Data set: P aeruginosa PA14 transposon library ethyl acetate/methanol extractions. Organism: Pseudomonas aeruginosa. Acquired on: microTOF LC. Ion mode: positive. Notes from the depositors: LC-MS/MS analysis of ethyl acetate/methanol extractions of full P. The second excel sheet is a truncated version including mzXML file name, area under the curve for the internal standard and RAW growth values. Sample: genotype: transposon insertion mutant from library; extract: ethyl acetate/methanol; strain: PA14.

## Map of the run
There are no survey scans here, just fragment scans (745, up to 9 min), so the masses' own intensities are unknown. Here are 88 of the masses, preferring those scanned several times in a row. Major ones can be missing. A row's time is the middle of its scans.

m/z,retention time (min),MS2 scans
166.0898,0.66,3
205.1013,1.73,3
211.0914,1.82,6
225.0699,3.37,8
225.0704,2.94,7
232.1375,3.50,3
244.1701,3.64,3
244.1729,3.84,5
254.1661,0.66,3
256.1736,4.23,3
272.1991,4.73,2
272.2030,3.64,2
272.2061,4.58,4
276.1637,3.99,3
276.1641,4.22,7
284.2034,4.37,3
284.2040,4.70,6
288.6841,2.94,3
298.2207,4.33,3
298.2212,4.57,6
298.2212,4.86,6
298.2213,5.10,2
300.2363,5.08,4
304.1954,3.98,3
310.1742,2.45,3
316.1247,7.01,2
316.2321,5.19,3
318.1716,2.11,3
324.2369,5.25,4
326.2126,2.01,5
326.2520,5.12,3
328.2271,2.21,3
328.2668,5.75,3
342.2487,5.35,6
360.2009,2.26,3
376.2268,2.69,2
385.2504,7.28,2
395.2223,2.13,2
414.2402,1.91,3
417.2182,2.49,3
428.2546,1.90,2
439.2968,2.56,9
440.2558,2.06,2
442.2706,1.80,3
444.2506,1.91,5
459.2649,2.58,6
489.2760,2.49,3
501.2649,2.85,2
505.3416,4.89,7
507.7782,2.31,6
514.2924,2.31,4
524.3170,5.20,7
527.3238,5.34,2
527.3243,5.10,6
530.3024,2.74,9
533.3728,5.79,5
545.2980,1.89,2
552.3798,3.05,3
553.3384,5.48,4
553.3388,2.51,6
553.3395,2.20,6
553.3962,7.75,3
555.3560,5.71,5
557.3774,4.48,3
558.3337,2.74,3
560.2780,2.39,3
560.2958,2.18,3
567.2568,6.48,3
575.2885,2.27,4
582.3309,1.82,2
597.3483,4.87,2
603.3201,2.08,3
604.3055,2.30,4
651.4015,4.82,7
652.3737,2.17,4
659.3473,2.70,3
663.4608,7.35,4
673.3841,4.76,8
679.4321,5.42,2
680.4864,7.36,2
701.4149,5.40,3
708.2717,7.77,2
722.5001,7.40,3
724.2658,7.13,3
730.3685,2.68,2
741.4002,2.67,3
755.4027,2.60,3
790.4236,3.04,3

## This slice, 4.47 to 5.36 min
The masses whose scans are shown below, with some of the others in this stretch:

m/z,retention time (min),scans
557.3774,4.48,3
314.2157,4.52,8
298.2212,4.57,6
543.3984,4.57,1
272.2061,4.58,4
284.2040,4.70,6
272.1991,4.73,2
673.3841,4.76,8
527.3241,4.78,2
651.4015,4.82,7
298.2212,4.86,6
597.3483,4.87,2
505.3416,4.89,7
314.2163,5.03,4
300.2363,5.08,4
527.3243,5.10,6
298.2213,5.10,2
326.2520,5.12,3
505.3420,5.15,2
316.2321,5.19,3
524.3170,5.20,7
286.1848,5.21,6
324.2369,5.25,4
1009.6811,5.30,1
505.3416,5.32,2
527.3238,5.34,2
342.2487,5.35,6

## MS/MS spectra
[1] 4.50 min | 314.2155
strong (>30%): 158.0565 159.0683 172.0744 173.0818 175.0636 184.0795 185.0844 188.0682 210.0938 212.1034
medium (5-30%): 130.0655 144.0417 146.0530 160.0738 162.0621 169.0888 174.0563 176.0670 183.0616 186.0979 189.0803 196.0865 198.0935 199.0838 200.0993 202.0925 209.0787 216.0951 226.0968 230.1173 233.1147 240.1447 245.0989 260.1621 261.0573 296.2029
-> Ion formula probably C20H28NO2+. This scan alone may not settle the call.

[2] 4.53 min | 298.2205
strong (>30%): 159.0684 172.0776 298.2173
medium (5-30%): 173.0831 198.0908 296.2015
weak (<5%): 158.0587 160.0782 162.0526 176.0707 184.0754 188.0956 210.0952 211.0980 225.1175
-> [M+H]+ of C20H27NO; a weak lead is CCCCCCCCC=CCc1cc(=O)c2ccccc2[nH]1 or something close to it. (p = 0.64).
Possible structures for C20H27NO [M+H]+ (probability):
- CCCCCCCCC=CCc1cc(=O)c2ccccc2[nH]1, p=0.50
- 2-[(E)-dec-1-enyl]-1-methylquinolin-4-one, CCCCCCCCC=Cc1cc(=O)c2ccccc2n1C, p=0.06
- 2-octyl-1-prop-1-enylquinolin-4-one, CC=Cn1c(CCCCCCCC)cc(=O)c2ccccc21, p=0.04
- none of these, p=0.40
Peak assignments:
- 298.2173 = C20H28NO+ (precursor)
- 198.0908 = C13H12NO+
- 184.0754 = C12H10NO+
- 172.0776 = C11H10NO+
- 158.0587 = C10H8NO+

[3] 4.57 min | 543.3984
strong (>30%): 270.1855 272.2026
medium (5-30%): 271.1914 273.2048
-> Ion formula probably C36H51N2O2+. (p = 0.82).
Peak assignments:
- 272.2026 = C18H26NO+
- 270.1855 = C18H24NO+

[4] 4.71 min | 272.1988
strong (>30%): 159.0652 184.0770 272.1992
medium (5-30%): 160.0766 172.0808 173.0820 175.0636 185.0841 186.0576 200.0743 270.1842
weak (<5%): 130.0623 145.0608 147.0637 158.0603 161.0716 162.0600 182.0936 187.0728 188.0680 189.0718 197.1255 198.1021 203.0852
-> Probably not a sample metabolite as such: magnesium adduct ion, MgC13H27N3Na+. This scan alone may not settle the call. (p = 0.54)

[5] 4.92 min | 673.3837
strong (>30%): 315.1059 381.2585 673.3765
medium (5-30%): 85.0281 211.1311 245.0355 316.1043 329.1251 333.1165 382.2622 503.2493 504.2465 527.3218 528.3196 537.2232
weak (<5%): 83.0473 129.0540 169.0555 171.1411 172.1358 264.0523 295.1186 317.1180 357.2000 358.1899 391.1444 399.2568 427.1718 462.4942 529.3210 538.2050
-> [M+Na]+ of C32H58O13; a weak lead is Rha-Rha-C10-C10, CCCCCCCC(CC(=O)O)OC(=O)CC(CCCCCCC)OC1OC(C)C(O)C(O)C1OC1OC(C)C(O)C(O)C1O or something close to it. (p = 0.64). Likely class: Fatty Acyls.
Peak assignments:
- 673.3765 = C32H58NaO13+ (precursor)
- 399.2568 = C18H39O9+
- 391.1444 = C13H27O13+
- 381.2585 = C20H38NaO5+
- 329.1251 = C15H21O8+
- 85.0281 = C4H5O2+

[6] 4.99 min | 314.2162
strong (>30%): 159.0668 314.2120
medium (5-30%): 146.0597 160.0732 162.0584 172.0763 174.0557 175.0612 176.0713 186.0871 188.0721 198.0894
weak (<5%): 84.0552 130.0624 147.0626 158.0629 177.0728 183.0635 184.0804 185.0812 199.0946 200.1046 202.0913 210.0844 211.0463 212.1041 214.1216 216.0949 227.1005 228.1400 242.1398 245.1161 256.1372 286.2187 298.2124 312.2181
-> Ion formula probably C20H28NO2+. (p = 0.74).
Possible structures for C20H27NO2 [M+H]+ (probability):
- 1-hydroxy-2-[(Z)-undec-4-enyl]quinolin-4-one, CCCCCCC=CCCCc1cc(=O)c2ccccc2n1O, p=0.07
- 1-methoxy-3-methyl-2-[(E)-non-2-enyl]quinolin-4-one, CCCCCCC=CCc1c(C)c(=O)c2ccccc2n1OC, p=0.05
- none of these, p=0.88
Peak assignments:
- 314.2120 = C20H28NO2+ (precursor)
- 286.2187 = C19H28NO+ loss of CO
- 228.1400 = C15H18NO+ loss of C5H10O
- 214.1216 = C14H16NO+
- 200.1046 = C13H14NO+
- 198.0894 = C13H12NO+
- 188.0721 = C11H10NO2+
- 176.0713 = C10H10NO2+
- 174.0557 = C10H8NO2+
- 172.0763 = C11H10NO+
- 146.0597 = C9H8NO+

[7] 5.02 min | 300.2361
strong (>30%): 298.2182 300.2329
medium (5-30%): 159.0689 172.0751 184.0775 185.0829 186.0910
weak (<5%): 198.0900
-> Composition C20H30NO+; not identified further.

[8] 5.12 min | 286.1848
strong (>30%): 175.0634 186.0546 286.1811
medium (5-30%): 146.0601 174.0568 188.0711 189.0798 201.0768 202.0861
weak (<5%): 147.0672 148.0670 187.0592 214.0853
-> Probably not a sample metabolite as such: calcium adduct ion, CaC15H29NNa+. (p = 0.79)

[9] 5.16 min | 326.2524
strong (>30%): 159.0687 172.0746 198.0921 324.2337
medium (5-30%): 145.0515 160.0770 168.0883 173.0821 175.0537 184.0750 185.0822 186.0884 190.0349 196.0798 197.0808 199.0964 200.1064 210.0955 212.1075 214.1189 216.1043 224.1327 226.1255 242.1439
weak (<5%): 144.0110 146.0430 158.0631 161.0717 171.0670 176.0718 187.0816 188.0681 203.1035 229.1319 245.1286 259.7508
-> C22H32NO+; most likely C22H31NO as [M+H]+. No structure assigned. This scan alone may not settle the call. (p = 0.91).
Peak assignments:
- 212.1075 = C14H14NO+
- 200.1064 = C13H14NO+
- 198.0921 = C13H12NO+
- 184.0750 = C12H10NO+
- 172.0746 = C11H10NO+
- 160.0770 = C10H10NO+

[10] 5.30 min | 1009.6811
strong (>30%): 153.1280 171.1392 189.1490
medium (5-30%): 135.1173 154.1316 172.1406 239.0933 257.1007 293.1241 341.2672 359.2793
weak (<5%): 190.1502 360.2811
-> [2M+H]+ of C26H48O9; a weak lead is Rha-C10-C10, CCCCCCCC(CC(=O)O)OC(=O)CC(CCCCCCC)OC1OC(C)C(O)C(O)C1O or something close to it. Another ion of the same compound would help confirm this. (p = 0.53).
Peak assignments:
- 359.2793 = C20H39O5+
- 341.2672 = C20H37O4+
- 293.1241 = C12H21O8+
- 257.1007 = C12H17O6+
- 239.0933 = C12H15O5+
- 189.1490 = C10H21O3+
- 171.1392 = C10H19O2+
- 153.1280 = C10H17O+
- 135.1173 = C10H15+

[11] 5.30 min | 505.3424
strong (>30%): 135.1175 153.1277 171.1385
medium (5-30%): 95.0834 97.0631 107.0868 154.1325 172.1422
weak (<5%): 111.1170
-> Appears at about the same time as scan 10, and the two masses fit one molecule, C26H48O9, as [2M+H]+ there and [M+H]+ here. [M+H]+ of C26H48O9; probably Rha-C10-C10, CCCCCCCC(CC(=O)O)OC(=O)CC(CCCCCCC)OC1OC(C)C(O)C(O)C1O or a near isomer. (p = 0.80). Likely class: Fatty Acyls.
Peak assignments:
- 171.1385 = C10H19O2+
- 153.1277 = C10H17O+
- 135.1175 = C10H15+
- 111.1170 = C8H15+
- 107.0868 = C8H11+
- 97.0631 = C6H9O+

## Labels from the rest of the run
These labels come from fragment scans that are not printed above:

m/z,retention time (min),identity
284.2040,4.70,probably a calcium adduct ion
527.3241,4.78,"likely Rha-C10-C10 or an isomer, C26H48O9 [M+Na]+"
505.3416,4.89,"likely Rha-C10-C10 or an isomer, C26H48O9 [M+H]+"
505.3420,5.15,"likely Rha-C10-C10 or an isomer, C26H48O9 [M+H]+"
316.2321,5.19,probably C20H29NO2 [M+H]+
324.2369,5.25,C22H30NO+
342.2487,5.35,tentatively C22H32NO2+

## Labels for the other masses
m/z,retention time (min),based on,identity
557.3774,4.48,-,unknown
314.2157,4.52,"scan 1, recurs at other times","tentatively C20H28NO2+ (perhaps background, or a peak's tail)"
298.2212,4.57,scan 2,"tentatively CCCCCCCCC=CCc1cc(=O)c2ccccc2[nH]1 or an isomer, C20H27NO [M+H]+"
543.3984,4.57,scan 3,tentatively C36H51N2O2+
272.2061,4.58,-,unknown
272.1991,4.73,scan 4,probably a magnesium adduct ion
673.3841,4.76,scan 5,"tentatively Rha-Rha-C10-C10 or an isomer, C32H58O13 [M+Na]+"
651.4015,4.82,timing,probably [M+H]+ of the molecule that gives 673.3841 (tentatively Rha-Rha-C10-C10 or an isomer)
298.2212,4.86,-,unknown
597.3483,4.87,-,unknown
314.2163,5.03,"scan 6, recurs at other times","tentatively C20H28NO2+ (perhaps background, or a peak's tail)"
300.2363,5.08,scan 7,probably C20H30NO+
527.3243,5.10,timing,probably [M+Na]+ of the molecule that gives 505.3420 (likely Rha-C10-C10 or an isomer)
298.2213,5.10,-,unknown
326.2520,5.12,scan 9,probably C22H31NO [M+H]+
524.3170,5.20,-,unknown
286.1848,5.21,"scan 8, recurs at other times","probably a calcium adduct ion (perhaps background, or a peak's tail)"
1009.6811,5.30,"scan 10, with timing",probably [2M+H]+ of the molecule that gives 505.3416 (likely Rha-C10-C10 or an isomer)
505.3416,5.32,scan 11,"likely Rha-C10-C10 or an isomer, C26H48O9 [M+H]+"
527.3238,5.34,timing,probably [M+Na]+ of the molecule that gives 505.3416 (likely Rha-C10-C10 or an isomer)

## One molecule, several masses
- At 4.76 min, 2 masses probably come from one molecule, tentatively Rha-Rha-C10-C10 or an isomer (C32H58O13): 673.3841 [M+Na]+ and 651.4015 [M+H]+.
- At 5.15 min, 2 masses probably come from one molecule, likely Rha-C10-C10 or an isomer (C26H48O9): 505.3420 [M+H]+ and 527.3243 [M+Na]+.
- At 5.32 min, 3 masses probably come from one molecule, likely Rha-C10-C10 or an isomer (C26H48O9): 505.3416 [M+H]+, 527.3238 [M+Na]+ and 1009.6811 [2M+H]+.